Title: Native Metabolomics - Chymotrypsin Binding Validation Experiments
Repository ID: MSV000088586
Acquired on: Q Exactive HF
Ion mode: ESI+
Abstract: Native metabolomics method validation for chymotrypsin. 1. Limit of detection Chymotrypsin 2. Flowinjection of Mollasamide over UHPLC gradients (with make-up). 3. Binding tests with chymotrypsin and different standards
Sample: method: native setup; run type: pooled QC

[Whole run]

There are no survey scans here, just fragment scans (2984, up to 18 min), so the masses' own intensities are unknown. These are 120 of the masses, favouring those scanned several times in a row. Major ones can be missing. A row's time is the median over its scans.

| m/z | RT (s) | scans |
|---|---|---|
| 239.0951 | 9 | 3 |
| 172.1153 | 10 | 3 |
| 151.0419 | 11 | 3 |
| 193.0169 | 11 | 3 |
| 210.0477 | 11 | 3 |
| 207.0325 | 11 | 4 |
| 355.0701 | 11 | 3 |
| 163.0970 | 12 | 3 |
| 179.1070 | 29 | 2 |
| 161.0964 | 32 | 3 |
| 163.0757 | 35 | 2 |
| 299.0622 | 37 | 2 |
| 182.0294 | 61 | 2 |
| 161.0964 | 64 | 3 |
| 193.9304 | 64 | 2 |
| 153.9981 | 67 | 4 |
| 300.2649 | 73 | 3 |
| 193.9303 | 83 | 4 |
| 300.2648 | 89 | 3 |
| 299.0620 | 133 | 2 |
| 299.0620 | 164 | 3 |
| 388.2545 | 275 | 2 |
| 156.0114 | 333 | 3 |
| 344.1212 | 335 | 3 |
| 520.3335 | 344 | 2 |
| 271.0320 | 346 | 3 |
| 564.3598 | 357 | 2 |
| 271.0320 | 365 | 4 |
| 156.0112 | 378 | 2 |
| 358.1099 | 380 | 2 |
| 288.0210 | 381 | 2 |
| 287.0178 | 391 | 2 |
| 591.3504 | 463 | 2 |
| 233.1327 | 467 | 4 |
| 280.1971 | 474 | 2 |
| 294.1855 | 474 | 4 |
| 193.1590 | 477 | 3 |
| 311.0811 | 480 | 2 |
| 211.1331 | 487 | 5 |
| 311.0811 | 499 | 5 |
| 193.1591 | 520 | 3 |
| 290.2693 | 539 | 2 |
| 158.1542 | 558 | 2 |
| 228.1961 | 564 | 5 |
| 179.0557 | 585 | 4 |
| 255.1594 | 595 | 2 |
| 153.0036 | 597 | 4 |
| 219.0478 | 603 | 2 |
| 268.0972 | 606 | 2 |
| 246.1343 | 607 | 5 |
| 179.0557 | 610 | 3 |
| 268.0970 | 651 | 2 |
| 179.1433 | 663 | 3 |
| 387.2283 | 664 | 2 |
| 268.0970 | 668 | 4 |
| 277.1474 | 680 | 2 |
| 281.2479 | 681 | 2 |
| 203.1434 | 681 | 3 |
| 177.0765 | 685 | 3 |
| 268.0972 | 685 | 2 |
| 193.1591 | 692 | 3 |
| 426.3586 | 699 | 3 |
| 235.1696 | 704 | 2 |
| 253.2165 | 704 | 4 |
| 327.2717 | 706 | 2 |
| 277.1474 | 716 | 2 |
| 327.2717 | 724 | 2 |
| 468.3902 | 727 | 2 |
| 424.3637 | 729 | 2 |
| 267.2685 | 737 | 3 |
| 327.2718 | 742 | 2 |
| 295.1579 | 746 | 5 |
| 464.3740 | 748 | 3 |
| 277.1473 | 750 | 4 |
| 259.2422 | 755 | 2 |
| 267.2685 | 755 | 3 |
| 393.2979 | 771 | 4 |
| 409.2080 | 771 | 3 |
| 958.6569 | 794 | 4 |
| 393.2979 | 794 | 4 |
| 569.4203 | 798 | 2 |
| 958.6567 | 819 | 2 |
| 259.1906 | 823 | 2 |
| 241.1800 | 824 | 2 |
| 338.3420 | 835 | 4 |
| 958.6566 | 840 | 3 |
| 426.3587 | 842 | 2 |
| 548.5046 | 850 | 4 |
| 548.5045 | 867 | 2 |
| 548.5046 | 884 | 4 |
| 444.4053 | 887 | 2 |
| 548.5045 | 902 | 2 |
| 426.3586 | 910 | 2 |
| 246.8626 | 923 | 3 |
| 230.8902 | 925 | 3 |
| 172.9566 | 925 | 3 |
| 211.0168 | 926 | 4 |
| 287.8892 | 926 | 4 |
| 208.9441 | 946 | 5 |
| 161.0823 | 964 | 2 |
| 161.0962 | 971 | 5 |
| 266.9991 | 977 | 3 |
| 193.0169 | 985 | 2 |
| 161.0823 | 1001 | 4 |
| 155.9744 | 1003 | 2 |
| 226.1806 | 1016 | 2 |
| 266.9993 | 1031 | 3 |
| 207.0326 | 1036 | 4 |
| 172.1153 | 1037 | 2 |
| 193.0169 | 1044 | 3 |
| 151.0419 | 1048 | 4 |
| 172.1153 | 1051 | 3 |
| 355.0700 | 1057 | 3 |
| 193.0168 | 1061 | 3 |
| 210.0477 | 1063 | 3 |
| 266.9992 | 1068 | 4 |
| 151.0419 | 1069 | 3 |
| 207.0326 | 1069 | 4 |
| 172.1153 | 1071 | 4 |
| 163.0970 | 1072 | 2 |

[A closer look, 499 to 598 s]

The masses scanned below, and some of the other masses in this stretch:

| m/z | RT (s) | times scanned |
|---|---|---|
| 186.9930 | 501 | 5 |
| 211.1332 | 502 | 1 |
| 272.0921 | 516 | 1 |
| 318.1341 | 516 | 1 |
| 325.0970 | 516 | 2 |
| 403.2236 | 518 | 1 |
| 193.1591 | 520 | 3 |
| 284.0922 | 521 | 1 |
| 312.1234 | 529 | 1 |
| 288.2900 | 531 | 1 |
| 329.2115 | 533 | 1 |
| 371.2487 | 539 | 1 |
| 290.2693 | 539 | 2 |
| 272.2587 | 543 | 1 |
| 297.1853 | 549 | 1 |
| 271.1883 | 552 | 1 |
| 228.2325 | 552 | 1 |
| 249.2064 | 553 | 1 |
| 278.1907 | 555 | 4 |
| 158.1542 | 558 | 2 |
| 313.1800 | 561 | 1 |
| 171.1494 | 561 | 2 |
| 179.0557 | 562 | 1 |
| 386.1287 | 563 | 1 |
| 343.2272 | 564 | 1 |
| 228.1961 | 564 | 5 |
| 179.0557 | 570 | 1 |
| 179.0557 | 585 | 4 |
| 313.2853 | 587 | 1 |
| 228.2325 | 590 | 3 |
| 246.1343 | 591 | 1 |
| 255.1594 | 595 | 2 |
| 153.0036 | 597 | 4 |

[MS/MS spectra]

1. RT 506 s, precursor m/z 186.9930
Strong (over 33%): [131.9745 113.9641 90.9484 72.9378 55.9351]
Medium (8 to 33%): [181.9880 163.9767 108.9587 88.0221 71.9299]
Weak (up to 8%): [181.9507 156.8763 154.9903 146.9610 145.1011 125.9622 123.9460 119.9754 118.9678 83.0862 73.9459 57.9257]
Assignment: Likely inorganic or metal-containing ion. Estimated probability 0.80.

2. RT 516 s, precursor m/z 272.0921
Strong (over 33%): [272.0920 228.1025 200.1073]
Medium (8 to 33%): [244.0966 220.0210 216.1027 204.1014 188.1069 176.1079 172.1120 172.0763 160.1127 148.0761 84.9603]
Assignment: The ion is C15H14NO4+. Estimated probability 0.99.
Peak formulas, by exact mass:
- 148.0761 = C9H10NO+ (C6H4O3 lost)
- 172.0763 = C11H10NO+ (C4H4O3 lost)
- 172.1120 = C12H14N+ (C3O4 lost)
- 188.1069 = C12H14NO+ (C3O3 lost)
- 200.1073 = C13H14NO+ (C2O3 lost)
- 216.1027 = C13H14NO2+ (C2O2 lost)
- 228.1025 = C14H14NO2+ (CO2 lost)
- 272.0920 = C15H14NO4+ precursor

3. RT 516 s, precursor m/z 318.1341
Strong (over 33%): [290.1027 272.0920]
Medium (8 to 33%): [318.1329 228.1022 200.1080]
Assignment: Ion C17H20NO5+, likely [M+H]+ of C17H19NO5; structure open. Estimated probability 0.86.
Peak formulas, by exact mass:
- 200.1080 = C13H14NO+ (C4H6O4 lost)
- 228.1022 = C14H14NO2+ (C3H6O3 lost)
- 272.0920 = C15H14NO4+ (C2H6O lost)
- 290.1027 = C15H16NO5+ (C2H4 lost)
- 318.1329 = C17H20NO5+ precursor

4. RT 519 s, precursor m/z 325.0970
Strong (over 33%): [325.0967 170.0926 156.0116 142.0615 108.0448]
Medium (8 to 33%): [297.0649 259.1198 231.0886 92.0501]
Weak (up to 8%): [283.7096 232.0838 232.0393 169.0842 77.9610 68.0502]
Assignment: Ion C13H17N4O4S+, likely [M+H]+ of C13H16N4O4S; structure open. Estimated probability 1.00.
Peak formulas, by exact mass:
- 68.0502 = C4H6N+
- 92.0501 = C6H6N+
- 108.0448 = C6H6NO+
- 142.0615 = C5H8N3O2+ (C8H9NO2S lost)
- 156.0116 = C6H6NO2S+ (C7H11N3O2 lost)
- 170.0926 = C7H12N3O2+ (C6H5NO2S lost)
- 231.0886 = C11H11N4O2+ (C2H6O2S lost)
- 232.0393 = C7H10N3O4S+ (C6H7N lost)
- 259.1198 = C13H15N4O2+ (H2O2S lost)
- 325.0967 = C13H17N4O4S+ precursor
Chance of each structure for C13H16N4O4S [M+H]+:
- CCOc1nc(NS(=O)(=O)c2ccc(N)cc2)cc(OC)n1 (in silico): 0.09
- CCOc1cc(NS(=O)(=O)c2ccc(N)cc2)nc(OC)n1 (in silico): 0.05
- CCOc1cc(OC)nc(NS(=O)(=O)c2ccc(N)cc2)n1 (in silico): 0.03
- not listed: 0.83

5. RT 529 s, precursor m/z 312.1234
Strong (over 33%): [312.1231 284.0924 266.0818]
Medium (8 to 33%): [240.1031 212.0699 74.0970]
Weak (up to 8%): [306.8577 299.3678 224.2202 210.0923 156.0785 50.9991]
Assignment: The ion is C18H18NO4+. Estimated probability 1.00.
Peak formulas, by exact mass:
- 210.0923 = C14H12NO+ (C4H6O3 lost)
- 240.1031 = C15H14NO2+ (C3H4O2 lost)
- 266.0818 = C16H12NO3+ (C2H6O lost)
- 284.0924 = C16H14NO4+ (C2H4 lost)
- 312.1231 = C18H18NO4+ precursor

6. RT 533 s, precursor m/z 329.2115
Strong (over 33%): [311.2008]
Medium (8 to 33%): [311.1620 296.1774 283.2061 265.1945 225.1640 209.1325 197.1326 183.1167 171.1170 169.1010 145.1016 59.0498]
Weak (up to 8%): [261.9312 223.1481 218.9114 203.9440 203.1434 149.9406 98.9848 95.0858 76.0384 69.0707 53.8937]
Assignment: The ion is C21H29O3+. Estimated probability 1.00.
Peak formulas, by exact mass:
- 59.0498 = C3H7O+
- 69.0707 = C5H9+
- 95.0858 = C7H11+
- 145.1016 = C11H13+ (C10H16O3 lost)
- 169.1010 = C13H13+ (C8H16O3 lost)
- 171.1170 = C13H15+ (C8H14O3 lost)
- 183.1167 = C14H15+ (C7H14O3 lost)
- 197.1326 = C15H17+ (C6H12O3 lost)
- 203.1434 = C14H19O+ (C7H10O2 lost)
- 209.1325 = C16H17+ (C5H12O3 lost)
- 223.1481 = C17H19+ (C4H10O3 lost)
- 225.1640 = C17H21+ (C4H8O3 lost)
- 283.2061 = C20H27O+ (CH2O2 lost)

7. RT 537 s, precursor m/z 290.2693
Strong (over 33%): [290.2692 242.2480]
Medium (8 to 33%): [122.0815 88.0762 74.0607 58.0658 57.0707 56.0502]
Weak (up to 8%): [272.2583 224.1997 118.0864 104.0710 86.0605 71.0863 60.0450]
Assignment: Ion C16H36NO3+, likely [M+H]+ of C16H35NO3; structure open. Estimated probability 0.90.
Peak formulas, by exact mass:
- 56.0502 = C3H6N+
- 57.0707 = C4H9+
- 58.0658 = C3H8N+
- 60.0450 = C2H6NO+
- 71.0863 = C5H11+
- 74.0607 = C3H8NO+
- 86.0605 = C4H8NO+
- 88.0762 = C4H10NO+
- 118.0864 = C5H12NO2+ (C11H24O lost)
- 122.0815 = C4H12NO3+ (C12H24 lost)
- 242.2480 = C15H32NO+ (CH4O2 lost)
- 290.2692 = C16H36NO3+ precursor
Chance of each structure for C16H35NO3 [M+H]+:
- N,N-bis(2-hydroxyethyl)dodecan-1-amine oxide, CCCCCCCCCCCC[N+]([O-])(CCO)CCO: 0.49
- not listed: 0.51

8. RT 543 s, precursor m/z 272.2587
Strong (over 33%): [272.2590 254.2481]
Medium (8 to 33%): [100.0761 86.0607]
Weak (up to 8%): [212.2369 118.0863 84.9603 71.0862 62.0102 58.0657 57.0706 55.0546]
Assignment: Ion C16H34NO2+, likely [M+H]+ of C16H33NO2; structure open. Estimated probability 0.80.
Peak formulas, by exact mass:
- 57.0706 = C4H9+
- 58.0657 = C3H8N+
- 86.0607 = C4H8NO+ (C12H26O lost)
- 100.0761 = C5H10NO+ (C11H24O lost)
- 254.2481 = C16H32NO+ (H2O lost)
- 272.2590 = C16H34NO2+ precursor
Chance of each structure for C16H33NO2 [M+H]+:
- CCCCCCCCCCCCN1CCOC(O)C1 (in silico): 0.11
- not listed: 0.89

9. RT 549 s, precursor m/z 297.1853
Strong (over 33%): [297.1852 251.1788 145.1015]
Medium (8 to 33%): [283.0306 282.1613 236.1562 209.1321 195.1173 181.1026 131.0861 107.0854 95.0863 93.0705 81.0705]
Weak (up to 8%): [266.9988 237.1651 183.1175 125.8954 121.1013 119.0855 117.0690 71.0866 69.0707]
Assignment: The ion is C20H25O2+. Estimated probability 1.00.
Peak formulas, by exact mass:
- 69.0707 = C5H9+
- 71.0866 = C5H11+
- 81.0705 = C6H9+
- 93.0705 = C7H9+
- 95.0863 = C7H11+
- 107.0854 = C8H11+ (C12H14O2 lost)
- 119.0855 = C9H11+ (C11H14O2 lost)
- 121.1013 = C9H13+ (C11H12O2 lost)
- 131.0861 = C10H11+ (C10H14O2 lost)
- 145.1015 = C11H13+ (C9H12O2 lost)
- 181.1026 = C14H13+ (C6H12O2 lost)
- 183.1175 = C14H15+ (C6H10O2 lost)
- 195.1173 = C15H15+ (C5H10O2 lost)
- 236.1562 = C18H20+•
- 237.1651 = C18H21+ (C2H4O2 lost)
- 297.1852 = C20H25O2+ precursor

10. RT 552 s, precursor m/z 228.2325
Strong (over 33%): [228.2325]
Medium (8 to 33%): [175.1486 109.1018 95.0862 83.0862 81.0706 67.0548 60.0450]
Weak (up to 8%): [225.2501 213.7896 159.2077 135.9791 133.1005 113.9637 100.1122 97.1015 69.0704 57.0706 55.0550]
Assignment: Ion C14H30NO+, likely [M+H]+ of C14H29NO; structure open. Estimated probability 0.82.
Peak formulas, by exact mass:
- 55.0550 = C4H7+ (C10H23NO lost)
- 57.0706 = C4H9+ (C10H21NO lost)
- 60.0450 = C2H6NO+ (C12H24 lost)
- 67.0548 = C5H7+
- 69.0704 = C5H9+ (C9H21NO lost)
- 81.0706 = C6H9+
- 83.0862 = C6H11+ (C8H19NO lost)
- 95.0862 = C7H11+
- 97.1015 = C7H13+ (C7H17NO lost)
- 100.1122 = C6H14N+ (C8H16O lost)
- 109.1018 = C8H13+
- 228.2325 = C14H30NO+ precursor

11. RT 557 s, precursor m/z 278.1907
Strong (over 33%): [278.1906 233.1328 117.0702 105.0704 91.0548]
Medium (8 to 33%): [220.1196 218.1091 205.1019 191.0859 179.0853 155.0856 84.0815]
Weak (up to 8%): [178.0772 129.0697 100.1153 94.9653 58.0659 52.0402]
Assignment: The ion is C20H24N+. Estimated probability 1.00.
Peak formulas, by exact mass:
- 58.0659 = C3H8N+
- 84.0815 = C5H10N+ (C15H14 lost)
- 91.0548 = C7H7+ (C13H17N lost)
- 105.0704 = C8H9+ (C12H15N lost)
- 117.0702 = C9H9+ (C11H15N lost)
- 129.0697 = C10H9+ (C10H15N lost)
- 155.0856 = C12H11+ (C8H13N lost)
- 179.0853 = C14H11+ (C6H13N lost)
- 191.0859 = C15H11+ (C5H13N lost)
- 205.1019 = C16H13+ (C4H11N lost)
- 218.1091 = C17H14+•
- 233.1328 = C18H17+ (C2H7N lost)
- 278.1906 = C20H24N+ precursor

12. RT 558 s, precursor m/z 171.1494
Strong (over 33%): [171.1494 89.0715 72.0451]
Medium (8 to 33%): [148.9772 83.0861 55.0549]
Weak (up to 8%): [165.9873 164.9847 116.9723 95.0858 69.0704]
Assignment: Ion C9H19N2O+, likely [M+H]+ of C9H18N2O; structure open. Estimated probability 0.90.
Peak formulas, by exact mass:
- 55.0549 = C4H7+ (C5H12N2O lost)
- 72.0451 = C3H6NO+ (C6H13N lost)
- 83.0861 = C6H11+ (C3H8N2O lost)
- 89.0715 = C3H9N2O+ (C6H10 lost)
- 171.1494 = C9H19N2O+ precursor
Chance of each structure for C9H18N2O [M+H]+:
- 3-Cyclohexyl-1,1-dimethylurea, CN(C)C(=O)NC1CCCCC1: 0.24
- not listed: 0.76

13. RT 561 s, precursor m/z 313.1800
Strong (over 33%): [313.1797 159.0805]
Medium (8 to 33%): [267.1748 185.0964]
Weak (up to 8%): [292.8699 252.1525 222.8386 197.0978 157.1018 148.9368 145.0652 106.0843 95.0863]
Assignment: Ion C20H25O3+, likely [M+H]+ of C20H24O3; structure open. Estimated probability 0.80. Likely class: Prenol lipids.
Peak formulas, by exact mass:
- 95.0863 = C7H11+
- 145.0652 = C10H9O+ (C10H16O2 lost)
- 157.1018 = C12H13+ (C8H12O3 lost)
- 159.0805 = C11H11O+ (C9H14O2 lost)
- 185.0964 = C13H13O+ (C7H12O2 lost)
- 197.0978 = C14H13O+ (C6H12O2 lost)
- 267.1748 = C19H23O+ (CH2O2 lost)
- 313.1797 = C20H25O3+ precursor
Chance of each structure:
- C=C(C)c1ccc2c(c1)C(=O)CC1C(C)(C(=O)O)CCCC21C as [M+H]+ (in silico): 0.09
- 15-Hydroxy-7-oxodehydroabietic acid, CC(C)(O)c1ccc2c(c1)C(=O)CC1C(C)(C(=O)O)CCCC21C as [M+H-H2O]+: 0.08
- not listed: 0.83

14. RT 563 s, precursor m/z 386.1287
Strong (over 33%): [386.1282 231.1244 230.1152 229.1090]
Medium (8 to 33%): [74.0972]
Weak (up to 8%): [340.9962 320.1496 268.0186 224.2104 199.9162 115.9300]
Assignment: Ion C18H20N5O3S+, likely [M+H]+ of C18H19N5O3S; structure open. Estimated probability 0.95.
Peak formulas, by exact mass:
- 74.0972 = C4H12N+
- 229.1090 = C12H13N4O+ (C6H7NO2S lost)
- 231.1244 = C12H15N4O+ (C6H5NO2S lost)
- 386.1282 = C18H20N5O3S+ precursor
Chance of each structure for C18H19N5O3S [M+H]+:
- Nc1ccc(S(=O)(=O)Nc2nc3ccccc3nc2N2CCOCC2)cc1: 0.11
- not listed: 0.89

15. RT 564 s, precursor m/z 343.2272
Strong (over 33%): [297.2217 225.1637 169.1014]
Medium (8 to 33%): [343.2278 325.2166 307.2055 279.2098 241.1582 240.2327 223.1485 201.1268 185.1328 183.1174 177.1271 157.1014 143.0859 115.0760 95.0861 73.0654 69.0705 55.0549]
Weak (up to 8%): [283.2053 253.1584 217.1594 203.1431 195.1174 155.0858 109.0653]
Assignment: The ion is C22H31O3+. Estimated probability 1.00.
Peak formulas, by exact mass:
- 55.0549 = C4H7+
- 69.0705 = C5H9+
- 73.0654 = C4H9O+
- 95.0861 = C7H11+
- 109.0653 = C7H9O+
- 115.0760 = C6H11O2+
- 143.0859 = C11H11+
- 155.0858 = C12H11+ (C10H20O3 lost)
- 157.1014 = C12H13+ (C10H18O3 lost)
- 169.1014 = C13H13+ (C9H18O3 lost)
- 183.1174 = C14H15+ (C8H16O3 lost)
- 185.1328 = C14H17+ (C8H14O3 lost)
- 195.1174 = C15H15+ (C7H16O3 lost)
- 203.1431 = C14H19O+ (C8H12O2 lost)
- 217.1594 = C15H21O+ (C7H10O2 lost)
- 223.1485 = C17H19+ (C5H12O3 lost)
- 297.2217 = C21H29O+ (CH2O2 lost)
- 325.2166 = C22H29O2+ (H2O lost)
- 343.2278 = C22H31O3+ precursor

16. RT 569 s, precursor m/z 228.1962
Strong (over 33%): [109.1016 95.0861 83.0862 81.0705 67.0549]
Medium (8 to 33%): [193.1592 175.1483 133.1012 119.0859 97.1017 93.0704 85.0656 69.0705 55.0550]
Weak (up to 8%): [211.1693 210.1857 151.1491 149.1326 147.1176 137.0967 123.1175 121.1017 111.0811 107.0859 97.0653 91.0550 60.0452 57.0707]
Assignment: The ion is C13H26NO2+. Estimated probability 1.00. Likely class: Fatty Acyls.
Peak formulas, by exact mass:
- 55.0550 = C4H7+ (C9H19NO2 lost)
- 57.0707 = C4H9+ (C9H17NO2 lost)
- 60.0452 = C2H6NO+ (C11H20O lost)
- 67.0549 = C5H7+ (C8H19NO2 lost)
- 69.0705 = C5H9+ (C8H17NO2 lost)
- 81.0705 = C6H9+ (C7H17NO2 lost)
- 83.0862 = C6H11+ (C7H15NO2 lost)
- 85.0656 = C5H9O+ (C8H17NO lost)
- 91.0550 = C7H7+
- 93.0704 = C7H9+
- 95.0861 = C7H11+ (C6H15NO2 lost)
- 97.0653 = C6H9O+ (C7H17NO lost)
- 97.1017 = C7H13+ (C6H13NO2 lost)
- 107.0859 = C8H11+
- 109.1016 = C8H13+ (C5H13NO2 lost)
- 111.0811 = C7H11O+ (C6H15NO lost)
- 119.0859 = C9H11+
- 123.1175 = C9H15+ (C4H11NO2 lost)
- 133.1012 = C10H13+
- 147.1176 = C11H15+
- 149.1326 = C11H17+
- 151.1491 = C11H19+ (C2H7NO2 lost)
- 175.1483 = C13H19+ (2 H2O + NH3 lost)
- 193.1592 = C13H21O+ (H2O + NH3 lost)
- 210.1857 = C13H24NO+ (H2O lost)
- 211.1693 = C13H23O2+ (NH3 lost)

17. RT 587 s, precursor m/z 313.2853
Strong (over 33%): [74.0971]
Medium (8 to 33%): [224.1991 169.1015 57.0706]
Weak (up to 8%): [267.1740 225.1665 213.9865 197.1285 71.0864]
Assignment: The ion is C18H37N2O2+. Estimated probability 0.99.
Peak formulas, by exact mass:
- 57.0706 = C4H9+
- 71.0864 = C5H11+
- 74.0971 = C4H12N+

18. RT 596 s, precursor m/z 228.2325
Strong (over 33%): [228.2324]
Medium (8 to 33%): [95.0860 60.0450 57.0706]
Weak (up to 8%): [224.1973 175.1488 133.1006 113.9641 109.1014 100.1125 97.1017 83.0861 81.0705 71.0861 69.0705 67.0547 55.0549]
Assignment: Ion C14H30NO+, likely [M+H]+ of C14H29NO; structure open. Estimated probability 0.80.
Peak formulas, by exact mass:
- 55.0549 = C4H7+ (C10H23NO lost)
- 57.0706 = C4H9+ (C10H21NO lost)
- 60.0450 = C2H6NO+ (C12H24 lost)
- 67.0547 = C5H7+
- 69.0705 = C5H9+ (C9H21NO lost)
- 71.0861 = C5H11+ (C9H19NO lost)
- 81.0705 = C6H9+
- 83.0861 = C6H11+ (C8H19NO lost)
- 95.0860 = C7H11+
- 97.1017 = C7H13+ (C7H17NO lost)
- 100.1125 = C6H14N+ (C8H16O lost)
- 109.1014 = C8H13+
- 228.2324 = C14H30NO+ precursor

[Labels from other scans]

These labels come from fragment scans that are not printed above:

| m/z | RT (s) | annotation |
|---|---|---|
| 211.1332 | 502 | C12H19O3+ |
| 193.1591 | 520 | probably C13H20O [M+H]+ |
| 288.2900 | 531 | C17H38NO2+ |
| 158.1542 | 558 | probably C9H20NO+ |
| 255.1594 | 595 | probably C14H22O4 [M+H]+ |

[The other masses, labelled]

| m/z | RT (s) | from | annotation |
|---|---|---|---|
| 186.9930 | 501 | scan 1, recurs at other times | probably an inorganic or metal-containing ion (perhaps background, or a peak's tail) |
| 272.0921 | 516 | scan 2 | C15H14NO4+ |
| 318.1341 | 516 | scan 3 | probably C17H19NO5 [M+H]+ |
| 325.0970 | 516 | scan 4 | probably C13H16N4O4S [M+H]+ |
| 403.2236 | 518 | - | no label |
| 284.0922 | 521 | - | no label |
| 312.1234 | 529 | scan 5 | C18H18NO4+ |
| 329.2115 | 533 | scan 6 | C21H29O3+ |
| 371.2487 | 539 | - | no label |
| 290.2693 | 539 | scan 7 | probably C16H35NO3 [M+H]+ |
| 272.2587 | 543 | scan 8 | probably C16H33NO2 [M+H]+ |
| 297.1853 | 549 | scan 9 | C20H25O2+ |
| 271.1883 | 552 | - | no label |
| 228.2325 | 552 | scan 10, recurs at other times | probably C14H29NO [M+H]+ (perhaps background, or a peak's tail) |
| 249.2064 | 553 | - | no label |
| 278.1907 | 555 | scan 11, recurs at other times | C20H24N+ (perhaps background, or a peak's tail) |
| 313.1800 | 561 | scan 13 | probably C20H24O3 [M+H]+ |
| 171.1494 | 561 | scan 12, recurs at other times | probably C9H18N2O [M+H]+ (perhaps background, or a peak's tail) |
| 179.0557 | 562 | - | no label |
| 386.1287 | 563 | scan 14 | probably C18H19N5O3S [M+H]+ |
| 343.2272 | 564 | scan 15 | C22H31O3+ |
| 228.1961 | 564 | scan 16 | C13H26NO2+ |
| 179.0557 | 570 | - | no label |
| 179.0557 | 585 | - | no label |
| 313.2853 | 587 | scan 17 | C18H37N2O2+ |
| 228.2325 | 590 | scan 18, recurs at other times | probably C14H29NO [M+H]+ (perhaps background, or a peak's tail) |
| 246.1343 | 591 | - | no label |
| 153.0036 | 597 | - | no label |